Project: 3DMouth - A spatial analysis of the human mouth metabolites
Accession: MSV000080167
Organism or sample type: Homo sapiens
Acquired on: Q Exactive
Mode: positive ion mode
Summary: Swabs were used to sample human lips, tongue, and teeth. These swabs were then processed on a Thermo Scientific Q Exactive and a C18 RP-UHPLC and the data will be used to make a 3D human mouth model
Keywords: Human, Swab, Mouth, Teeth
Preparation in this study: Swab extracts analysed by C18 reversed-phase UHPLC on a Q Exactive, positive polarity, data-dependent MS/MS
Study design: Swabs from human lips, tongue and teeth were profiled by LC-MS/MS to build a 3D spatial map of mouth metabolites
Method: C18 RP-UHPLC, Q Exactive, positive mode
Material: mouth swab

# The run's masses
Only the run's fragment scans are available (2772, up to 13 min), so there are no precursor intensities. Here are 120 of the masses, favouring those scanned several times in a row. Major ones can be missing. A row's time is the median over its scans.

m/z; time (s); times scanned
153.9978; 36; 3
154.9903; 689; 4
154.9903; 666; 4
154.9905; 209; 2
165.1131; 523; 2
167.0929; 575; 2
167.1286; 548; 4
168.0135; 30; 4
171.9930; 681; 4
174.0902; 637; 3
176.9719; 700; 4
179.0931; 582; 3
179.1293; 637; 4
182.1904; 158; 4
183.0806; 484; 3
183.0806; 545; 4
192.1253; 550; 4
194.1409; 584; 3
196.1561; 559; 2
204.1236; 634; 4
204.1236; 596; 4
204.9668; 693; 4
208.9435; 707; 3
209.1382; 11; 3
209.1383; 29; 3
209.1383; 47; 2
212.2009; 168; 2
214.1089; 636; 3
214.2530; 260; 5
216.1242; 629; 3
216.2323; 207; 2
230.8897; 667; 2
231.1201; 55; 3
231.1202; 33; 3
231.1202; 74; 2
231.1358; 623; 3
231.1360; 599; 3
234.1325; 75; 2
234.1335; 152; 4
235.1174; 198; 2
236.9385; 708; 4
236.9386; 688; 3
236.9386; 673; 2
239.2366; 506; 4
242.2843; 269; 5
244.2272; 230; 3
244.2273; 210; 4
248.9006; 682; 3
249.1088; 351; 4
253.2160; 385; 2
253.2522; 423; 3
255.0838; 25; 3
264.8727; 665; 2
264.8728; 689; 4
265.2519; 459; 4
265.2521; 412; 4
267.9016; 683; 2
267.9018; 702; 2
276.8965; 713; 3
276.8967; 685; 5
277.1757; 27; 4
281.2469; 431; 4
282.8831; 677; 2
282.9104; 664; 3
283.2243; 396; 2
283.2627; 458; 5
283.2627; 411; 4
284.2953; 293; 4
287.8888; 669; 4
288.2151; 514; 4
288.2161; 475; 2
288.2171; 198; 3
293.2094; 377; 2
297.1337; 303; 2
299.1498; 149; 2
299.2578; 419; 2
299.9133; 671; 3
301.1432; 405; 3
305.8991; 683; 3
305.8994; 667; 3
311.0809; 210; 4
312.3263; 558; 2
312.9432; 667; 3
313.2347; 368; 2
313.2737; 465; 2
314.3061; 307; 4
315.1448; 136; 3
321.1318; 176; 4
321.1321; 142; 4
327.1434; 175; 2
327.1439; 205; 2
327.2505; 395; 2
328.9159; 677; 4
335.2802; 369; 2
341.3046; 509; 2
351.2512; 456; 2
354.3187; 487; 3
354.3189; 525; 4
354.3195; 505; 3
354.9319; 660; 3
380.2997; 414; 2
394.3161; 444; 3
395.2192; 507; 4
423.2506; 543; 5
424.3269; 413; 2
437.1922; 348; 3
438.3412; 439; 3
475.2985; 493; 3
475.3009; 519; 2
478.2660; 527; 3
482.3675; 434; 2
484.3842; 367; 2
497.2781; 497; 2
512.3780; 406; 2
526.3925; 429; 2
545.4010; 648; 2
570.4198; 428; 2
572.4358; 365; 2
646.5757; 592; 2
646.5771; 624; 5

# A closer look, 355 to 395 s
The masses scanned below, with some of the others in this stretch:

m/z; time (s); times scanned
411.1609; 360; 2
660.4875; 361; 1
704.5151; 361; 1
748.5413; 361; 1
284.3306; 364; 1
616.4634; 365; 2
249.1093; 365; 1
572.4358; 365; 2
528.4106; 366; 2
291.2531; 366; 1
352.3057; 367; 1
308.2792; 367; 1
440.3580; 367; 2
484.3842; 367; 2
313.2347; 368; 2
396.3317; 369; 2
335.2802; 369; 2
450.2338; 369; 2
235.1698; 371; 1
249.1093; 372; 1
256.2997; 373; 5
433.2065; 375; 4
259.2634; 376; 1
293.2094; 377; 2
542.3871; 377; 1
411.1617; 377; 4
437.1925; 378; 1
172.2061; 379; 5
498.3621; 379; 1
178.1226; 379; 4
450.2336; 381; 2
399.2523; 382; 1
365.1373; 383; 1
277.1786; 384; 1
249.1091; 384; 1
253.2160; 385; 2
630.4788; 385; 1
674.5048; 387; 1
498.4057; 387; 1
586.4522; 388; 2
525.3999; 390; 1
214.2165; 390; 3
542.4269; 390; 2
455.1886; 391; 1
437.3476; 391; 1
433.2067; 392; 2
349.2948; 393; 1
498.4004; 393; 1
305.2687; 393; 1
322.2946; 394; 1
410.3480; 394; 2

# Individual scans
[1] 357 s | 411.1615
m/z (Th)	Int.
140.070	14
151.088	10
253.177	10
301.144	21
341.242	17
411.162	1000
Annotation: The ion is C18H28NaO9+. This ion alone may not settle the call.

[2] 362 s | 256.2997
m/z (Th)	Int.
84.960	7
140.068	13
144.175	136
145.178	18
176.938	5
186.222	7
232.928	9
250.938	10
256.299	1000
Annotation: The ion is C17H38N+. This scan alone may not settle the call.
Annotated peaks:
144.175 C9H22N+
186.222 C12H28N+ (loss of C5H10)
256.299 C17H38N+ (precursor)

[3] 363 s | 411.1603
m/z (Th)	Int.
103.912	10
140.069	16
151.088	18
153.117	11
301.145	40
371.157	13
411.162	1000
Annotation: The ion is C18H28NaO9+. This ion alone may not settle the call.

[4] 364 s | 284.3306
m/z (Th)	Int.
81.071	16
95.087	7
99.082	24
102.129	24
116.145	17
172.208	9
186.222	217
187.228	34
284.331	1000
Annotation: Best ion formula, uncertain: C19H42N+.
Annotated peaks:
102.129 C6H16N+
116.145 C7H18N+
172.208 C11H26N+
186.222 C12H28N+ (loss of C7H14)
284.331 C19H42N+ (precursor)

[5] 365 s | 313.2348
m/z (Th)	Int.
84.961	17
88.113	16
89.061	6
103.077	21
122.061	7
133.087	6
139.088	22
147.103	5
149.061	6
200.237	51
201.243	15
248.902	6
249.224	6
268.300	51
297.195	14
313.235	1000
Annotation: By mass alone: 89.061 C4H9O2+, 88.113 C5H14N+.

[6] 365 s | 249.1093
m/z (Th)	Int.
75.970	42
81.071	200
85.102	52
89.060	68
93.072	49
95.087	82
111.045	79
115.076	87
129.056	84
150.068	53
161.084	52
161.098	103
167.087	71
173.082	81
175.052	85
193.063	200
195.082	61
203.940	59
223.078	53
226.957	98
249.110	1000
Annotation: Best ion formula, uncertain: C12H18NaO4+. This scan alone may not settle the call.
Annotated peaks:
81.071 C6H9+
85.102 C6H13+
89.060 C4H9O2+
93.072 C7H9+
95.087 C7H11+
111.045 C6H7O2+
115.076 C6H11O2+
129.056 C6H9O3+
161.098 C11H13O+
173.082 C8H13O4+ (loss of C4H5Na)
249.110 C12H18NaO4+ (precursor)

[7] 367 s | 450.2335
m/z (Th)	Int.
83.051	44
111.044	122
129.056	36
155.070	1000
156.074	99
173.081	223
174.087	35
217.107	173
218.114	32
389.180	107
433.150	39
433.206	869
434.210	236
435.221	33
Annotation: [M+NH4]+ of C20H32O10, probably 1,4,7,14,17,20-hexaoxacyclohexacosane-8,13,21,26-tetrone, O=C1CCCCC(=O)OCCOCCOC(=O)CCCCC(=O)OCCOCCO1.
Possible structures for C20H32O10 [M+NH4]+ (probability):
0.74 1,4,7,14,17,20-hexaoxacyclohexacosane-8,13,21,26-tetrone, O=C1CCCCC(=O)OCCOCCOC(=O)CCCCC(=O)OCCOCCO1
0.26 not listed
Annotated peaks:
83.051 C5H7O+
111.044 C6H7O2+
155.070 C8H11O3+
173.081 C8H13O4+
217.107 C10H17O5+
389.180 C18H29O9+ (loss of C2H7NO)
433.206 C20H33O10+ (loss of NH3)

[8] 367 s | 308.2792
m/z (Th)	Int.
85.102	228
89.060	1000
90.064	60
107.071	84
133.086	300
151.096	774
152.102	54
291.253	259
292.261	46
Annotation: Tentatively 2-[2-(2-decoxyethoxy)ethoxy]ethanol, CCCCCCCCCCOCCOCCOCCO or a related isomer (C16H34O4, [M+NH4]+).
Annotated peaks:
85.102 C6H13+
107.071 C4H11O3+
151.096 C6H15O4+
291.253 C16H35O4+ (loss of NH3)

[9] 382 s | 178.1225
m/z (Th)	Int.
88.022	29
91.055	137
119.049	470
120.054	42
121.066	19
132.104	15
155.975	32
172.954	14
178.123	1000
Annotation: The ion is C11H16NO+. This scan alone may not settle the call.
Annotated peaks:
91.055 C7H7+ (loss of C4H9NO)
119.049 C8H7O+ (loss of C3H9N)
121.066 C8H9O+ (loss of C3H7N)
178.123 C11H16NO+ (precursor)

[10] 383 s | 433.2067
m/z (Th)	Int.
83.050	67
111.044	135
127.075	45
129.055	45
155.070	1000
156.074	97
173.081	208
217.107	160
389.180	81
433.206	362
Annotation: [M+H]+ of C20H32O10; best candidate, uncertain: 1,4,7,14,17,20-hexaoxacyclohexacosane-8,13,21,26-tetrone, O=C1CCCCC(=O)OCCOCCOC(=O)CCCCC(=O)OCCOCCO1.
Possible structures for C20H32O10 [M+H]+ (probability):
0.67 1,4,7,14,17,20-hexaoxacyclohexacosane-8,13,21,26-tetrone, O=C1CCCCC(=O)OCCOCCOC(=O)CCCCC(=O)OCCOCCO1
0.33 not listed
Annotated peaks:
83.050 C5H7O+
111.044 C6H7O2+
127.075 C7H11O2+
129.055 C6H9O3+
155.070 C8H11O3+
173.081 C8H13O4+
217.107 C10H17O5+
389.180 C18H29O9+ (loss of C2H4O)
433.206 C20H33O10+ (precursor)

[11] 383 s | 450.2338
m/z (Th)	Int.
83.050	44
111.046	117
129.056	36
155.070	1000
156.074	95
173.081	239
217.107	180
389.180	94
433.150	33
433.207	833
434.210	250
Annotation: [M+NH4]+ of C20H32O10, probably 1,4,7,14,17,20-hexaoxacyclohexacosane-8,13,21,26-tetrone, O=C1CCCCC(=O)OCCOCCOC(=O)CCCCC(=O)OCCOCCO1.
Possible structures for C20H32O10 [M+NH4]+ (probability):
0.74 1,4,7,14,17,20-hexaoxacyclohexacosane-8,13,21,26-tetrone, O=C1CCCCC(=O)OCCOCCOC(=O)CCCCC(=O)OCCOCCO1
0.26 not listed
Annotated peaks:
83.050 C5H7O+
111.046 C6H7O2+
155.070 C8H11O3+
173.081 C8H13O4+
217.107 C10H17O5+
389.180 C18H29O9+ (loss of C2H7NO)
433.207 C20H33O10+ (loss of NH3)

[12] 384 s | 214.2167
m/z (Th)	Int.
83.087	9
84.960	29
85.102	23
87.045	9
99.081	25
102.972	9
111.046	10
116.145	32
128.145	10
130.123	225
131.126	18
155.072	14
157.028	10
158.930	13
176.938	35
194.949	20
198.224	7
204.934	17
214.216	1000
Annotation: Best ion formula, uncertain: C13H28NO+. This scan alone may not settle the call.
Annotated peaks:
85.102 C6H13+
99.081 C6H11O+
116.145 C7H18N+ (loss of C6H10O)
128.145 C8H18N+ (loss of C5H10O)
130.123 C7H16NO+ (loss of C6H12)
214.216 C13H28NO+ (precursor)

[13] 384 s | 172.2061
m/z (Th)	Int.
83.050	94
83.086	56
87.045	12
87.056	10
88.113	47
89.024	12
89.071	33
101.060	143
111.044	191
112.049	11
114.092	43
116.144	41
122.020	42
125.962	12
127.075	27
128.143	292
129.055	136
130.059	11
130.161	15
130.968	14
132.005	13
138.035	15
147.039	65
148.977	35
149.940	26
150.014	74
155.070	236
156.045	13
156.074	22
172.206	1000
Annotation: Best ion formula, uncertain: C11H26N+. This spectrum alone may not be enough to confirm it.

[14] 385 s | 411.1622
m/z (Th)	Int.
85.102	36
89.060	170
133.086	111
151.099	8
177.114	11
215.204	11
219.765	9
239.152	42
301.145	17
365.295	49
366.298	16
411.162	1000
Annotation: Likely formula C18H28O9 ([M+Na]+, ion C18H28NaO9+). This ion alone may not settle the call.
Annotated peaks:
85.102 C6H13+
89.060 C4H9O2+
133.086 C6H13O3+
151.099 C6H15O4+
177.114 C8H17O4+
239.152 C10H23O6+
301.145 C16H22NaO4+
411.162 C18H28NaO9+ (precursor)

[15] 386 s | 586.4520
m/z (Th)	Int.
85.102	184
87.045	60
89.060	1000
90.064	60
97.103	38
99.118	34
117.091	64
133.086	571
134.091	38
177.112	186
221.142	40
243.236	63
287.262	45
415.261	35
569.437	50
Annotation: [M+NH4]+ of C29H60O10; probably CCCCCCCCCCCOCCOCCOCCOCCOCCOCCOCCOCCOCCO or a near isomer. Class: Organooxygen compounds.
Annotated peaks:
85.102 C6H13+
87.045 C4H7O2+
89.060 C4H9O2+
117.091 C6H13O2+
133.086 C6H13O3+
177.112 C8H17O4+

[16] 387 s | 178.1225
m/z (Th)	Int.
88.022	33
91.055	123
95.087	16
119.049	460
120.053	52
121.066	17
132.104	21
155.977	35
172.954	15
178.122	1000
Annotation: The ion is C11H16NO+. This scan alone may not settle the call.
Annotated peaks:
91.055 C7H7+ (loss of C4H9NO)
119.049 C8H7O+ (loss of C3H9N)
178.122 C11H16NO+ (precursor)

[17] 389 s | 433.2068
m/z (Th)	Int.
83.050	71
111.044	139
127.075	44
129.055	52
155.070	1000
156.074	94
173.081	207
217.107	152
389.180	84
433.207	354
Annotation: [M+H]+ of C20H32O10; best candidate, uncertain: 1,4,7,14,17,20-hexaoxacyclohexacosane-8,13,21,26-tetrone, O=C1CCCCC(=O)OCCOCCOC(=O)CCCCC(=O)OCCOCCO1. Class: Carboxylic acids and derivatives.
Possible structures for C20H32O10 [M+H]+ (probability):
0.67 1,4,7,14,17,20-hexaoxacyclohexacosane-8,13,21,26-tetrone, O=C1CCCCC(=O)OCCOCCOC(=O)CCCCC(=O)OCCOCCO1
0.33 not listed
Annotated peaks:
83.050 C5H7O+
111.044 C6H7O2+
127.075 C7H11O2+
129.055 C6H9O3+
155.070 C8H11O3+
173.081 C8H13O4+
217.107 C10H17O5+
389.180 C18H29O9+ (loss of C2H4O)
433.207 C20H33O10+ (precursor)

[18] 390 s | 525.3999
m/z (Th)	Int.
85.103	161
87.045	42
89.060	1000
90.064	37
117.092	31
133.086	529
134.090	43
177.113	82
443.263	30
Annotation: Tentatively CCCCCCCCCCCOCCOCCOCCOCCOCCOCCOCCOCCO or a related isomer (C27H56O9, [M+H]+).
Annotated peaks:
85.103 C6H13+
87.045 C4H7O2+
89.060 C4H9O2+
133.086 C6H13O3+
177.113 C8H17O4+

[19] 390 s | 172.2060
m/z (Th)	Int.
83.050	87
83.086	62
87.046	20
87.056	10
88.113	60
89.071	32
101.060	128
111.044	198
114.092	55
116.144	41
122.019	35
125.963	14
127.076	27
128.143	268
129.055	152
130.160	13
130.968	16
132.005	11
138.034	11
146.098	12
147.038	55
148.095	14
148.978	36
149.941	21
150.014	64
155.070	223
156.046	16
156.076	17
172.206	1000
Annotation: Best ion formula, uncertain: C11H26N+. This spectrum alone may not be enough to confirm it.

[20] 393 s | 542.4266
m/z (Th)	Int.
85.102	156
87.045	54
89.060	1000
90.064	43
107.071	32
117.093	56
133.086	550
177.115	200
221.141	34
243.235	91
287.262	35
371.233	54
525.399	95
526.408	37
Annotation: Comes out with scan 18, and the two masses fit one molecule, C27H56O9, as [M+H]+ there and [M+NH4]+ here. Tentatively CCCCCCCCCCCOCCOCCOCCOCCOCCOCCOCCOCCO or a related isomer (C27H56O9, [M+NH4]+).
Annotated peaks:
85.102 C6H13+
87.045 C4H7O2+
89.060 C4H9O2+
117.093 C6H13O2+
133.086 C6H13O3+
525.399 C27H57O9+ (loss of NH3)

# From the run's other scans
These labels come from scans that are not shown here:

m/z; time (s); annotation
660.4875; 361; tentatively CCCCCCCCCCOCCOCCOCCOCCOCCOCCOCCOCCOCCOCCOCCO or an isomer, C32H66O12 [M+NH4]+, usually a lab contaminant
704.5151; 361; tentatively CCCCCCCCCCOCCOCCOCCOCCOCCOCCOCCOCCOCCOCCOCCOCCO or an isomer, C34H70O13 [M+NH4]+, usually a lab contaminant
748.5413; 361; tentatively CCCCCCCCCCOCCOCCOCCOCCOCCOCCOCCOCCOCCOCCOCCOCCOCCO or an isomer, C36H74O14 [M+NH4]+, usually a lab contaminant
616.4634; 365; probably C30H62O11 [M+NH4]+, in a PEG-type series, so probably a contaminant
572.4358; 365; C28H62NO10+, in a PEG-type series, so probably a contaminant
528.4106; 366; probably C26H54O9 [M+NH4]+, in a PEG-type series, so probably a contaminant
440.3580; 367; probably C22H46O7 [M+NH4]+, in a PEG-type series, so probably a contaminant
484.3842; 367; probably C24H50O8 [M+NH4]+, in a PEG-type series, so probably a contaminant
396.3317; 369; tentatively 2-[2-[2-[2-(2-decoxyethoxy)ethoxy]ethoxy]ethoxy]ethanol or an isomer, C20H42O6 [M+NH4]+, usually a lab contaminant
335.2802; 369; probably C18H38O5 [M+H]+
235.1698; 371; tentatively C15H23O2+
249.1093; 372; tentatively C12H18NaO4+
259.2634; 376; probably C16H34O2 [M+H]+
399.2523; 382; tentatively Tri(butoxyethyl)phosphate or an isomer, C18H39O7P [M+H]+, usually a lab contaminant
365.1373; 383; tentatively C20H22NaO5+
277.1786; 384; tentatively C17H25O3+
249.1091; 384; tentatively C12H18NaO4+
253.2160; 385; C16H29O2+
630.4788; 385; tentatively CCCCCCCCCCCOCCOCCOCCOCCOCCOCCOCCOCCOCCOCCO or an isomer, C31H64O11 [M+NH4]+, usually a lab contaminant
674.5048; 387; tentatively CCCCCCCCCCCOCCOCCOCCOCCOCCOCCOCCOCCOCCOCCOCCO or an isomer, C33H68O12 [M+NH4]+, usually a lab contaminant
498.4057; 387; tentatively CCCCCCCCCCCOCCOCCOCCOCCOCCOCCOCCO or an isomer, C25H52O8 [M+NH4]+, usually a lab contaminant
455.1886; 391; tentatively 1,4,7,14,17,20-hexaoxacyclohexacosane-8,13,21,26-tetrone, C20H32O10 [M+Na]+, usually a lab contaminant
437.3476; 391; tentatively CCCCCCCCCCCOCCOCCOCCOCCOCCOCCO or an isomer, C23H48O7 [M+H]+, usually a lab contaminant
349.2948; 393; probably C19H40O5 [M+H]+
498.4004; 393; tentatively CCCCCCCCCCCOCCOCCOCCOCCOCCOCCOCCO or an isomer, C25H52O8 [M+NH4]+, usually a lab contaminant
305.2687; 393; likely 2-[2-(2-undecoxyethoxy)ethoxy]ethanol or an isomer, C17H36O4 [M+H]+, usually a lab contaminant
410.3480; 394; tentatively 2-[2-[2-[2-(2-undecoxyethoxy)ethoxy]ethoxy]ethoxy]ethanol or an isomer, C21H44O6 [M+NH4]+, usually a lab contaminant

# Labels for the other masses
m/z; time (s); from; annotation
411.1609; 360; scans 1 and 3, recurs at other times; probably C18H28NaO9+ (perhaps background, or a peak's tail)
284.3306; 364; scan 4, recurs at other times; tentatively C19H42N+ (perhaps background, or a peak's tail)
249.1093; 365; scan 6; tentatively C12H18NaO4+
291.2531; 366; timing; probably [M+H]+ of the molecule that gives 308.2792 (tentatively 2-[2-(2-decoxyethoxy)ethoxy]ethanol or an isomer), usually a lab contaminant
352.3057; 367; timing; probably [M+NH4]+ of the molecule that gives 335.2802 (C18H38O5)
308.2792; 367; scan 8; tentatively 2-[2-(2-decoxyethoxy)ethoxy]ethanol or an isomer, C16H34O4 [M+NH4]+, usually a lab contaminant
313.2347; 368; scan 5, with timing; probably [M+Na]+ of the molecule that gives 308.2792 (tentatively 2-[2-(2-decoxyethoxy)ethoxy]ethanol or an isomer), usually a lab contaminant
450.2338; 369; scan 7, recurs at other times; likely 1,4,7,14,17,20-hexaoxacyclohexacosane-8,13,21,26-tetrone, C20H32O10 [M+NH4]+, usually a lab contaminant (perhaps background, or a peak's tail)
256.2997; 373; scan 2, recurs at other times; probably C17H38N+ (perhaps background, or a peak's tail)
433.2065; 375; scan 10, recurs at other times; tentatively 1,4,7,14,17,20-hexaoxacyclohexacosane-8,13,21,26-tetrone, C20H32O10 [M+H]+, usually a lab contaminant (perhaps background, or a peak's tail)
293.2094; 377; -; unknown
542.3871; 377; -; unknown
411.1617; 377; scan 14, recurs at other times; probably C18H28O9 [M+Na]+ (perhaps background, or a peak's tail)
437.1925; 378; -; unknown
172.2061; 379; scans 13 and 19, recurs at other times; tentatively C11H26N+ (perhaps background, or a peak's tail)
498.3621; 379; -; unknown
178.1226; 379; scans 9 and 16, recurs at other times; probably C11H16NO+ (perhaps background, or a peak's tail)
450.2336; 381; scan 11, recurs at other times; likely 1,4,7,14,17,20-hexaoxacyclohexacosane-8,13,21,26-tetrone, C20H32O10 [M+NH4]+, usually a lab contaminant (perhaps background, or a peak's tail)
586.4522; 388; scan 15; likely CCCCCCCCCCCOCCOCCOCCOCCOCCOCCOCCOCCOCCO or an isomer, C29H60O10 [M+NH4]+, usually a lab contaminant
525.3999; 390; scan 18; tentatively CCCCCCCCCCCOCCOCCOCCOCCOCCOCCOCCOCCO or an isomer, C27H56O9 [M+H]+, usually a lab contaminant
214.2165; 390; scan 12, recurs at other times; tentatively C13H28NO+ (perhaps background, or a peak's tail)
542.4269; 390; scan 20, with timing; probably [M+NH4]+ of the molecule that gives 525.3999 (tentatively CCCCCCCCCCCOCCOCCOCCOCCOCCOCCOCCOCCO or an isomer), usually a lab contaminant
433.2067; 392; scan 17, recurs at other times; tentatively 1,4,7,14,17,20-hexaoxacyclohexacosane-8,13,21,26-tetrone, C20H32O10 [M+H]+, usually a lab contaminant (perhaps background, or a peak's tail)
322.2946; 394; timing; probably [M+NH4]+ of the molecule that gives 305.2687 (likely 2-[2-(2-undecoxyethoxy)ethoxy]ethanol or an isomer), usually a lab contaminant

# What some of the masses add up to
- At 367 s, 3 masses probably come from one molecule, tentatively 2-[2-(2-decoxyethoxy)ethoxy]ethanol or an isomer (C16H34O4), usually a lab contaminant: 308.2792 [M+NH4]+, 291.2531 [M+H]+ and 313.2347 [M+Na]+.
- At 369 s, 2 masses probably come from one molecule, C18H38O5: 335.2802 [M+H]+ and 352.3057 [M+NH4]+.
- At 390 s, 2 masses probably come from one molecule, tentatively CCCCCCCCCCCOCCOCCOCCOCCOCCOCCOCCOCCO or an isomer (C27H56O9), usually a lab contaminant: 525.3999 [M+H]+ and 542.4269 [M+NH4]+.
- At 393 s, 2 masses probably come from one molecule, likely 2-[2-(2-undecoxyethoxy)ethoxy]ethanol or an isomer (C17H36O4), usually a lab contaminant: 305.2687 [M+H]+ and 322.2946 [M+NH4]+.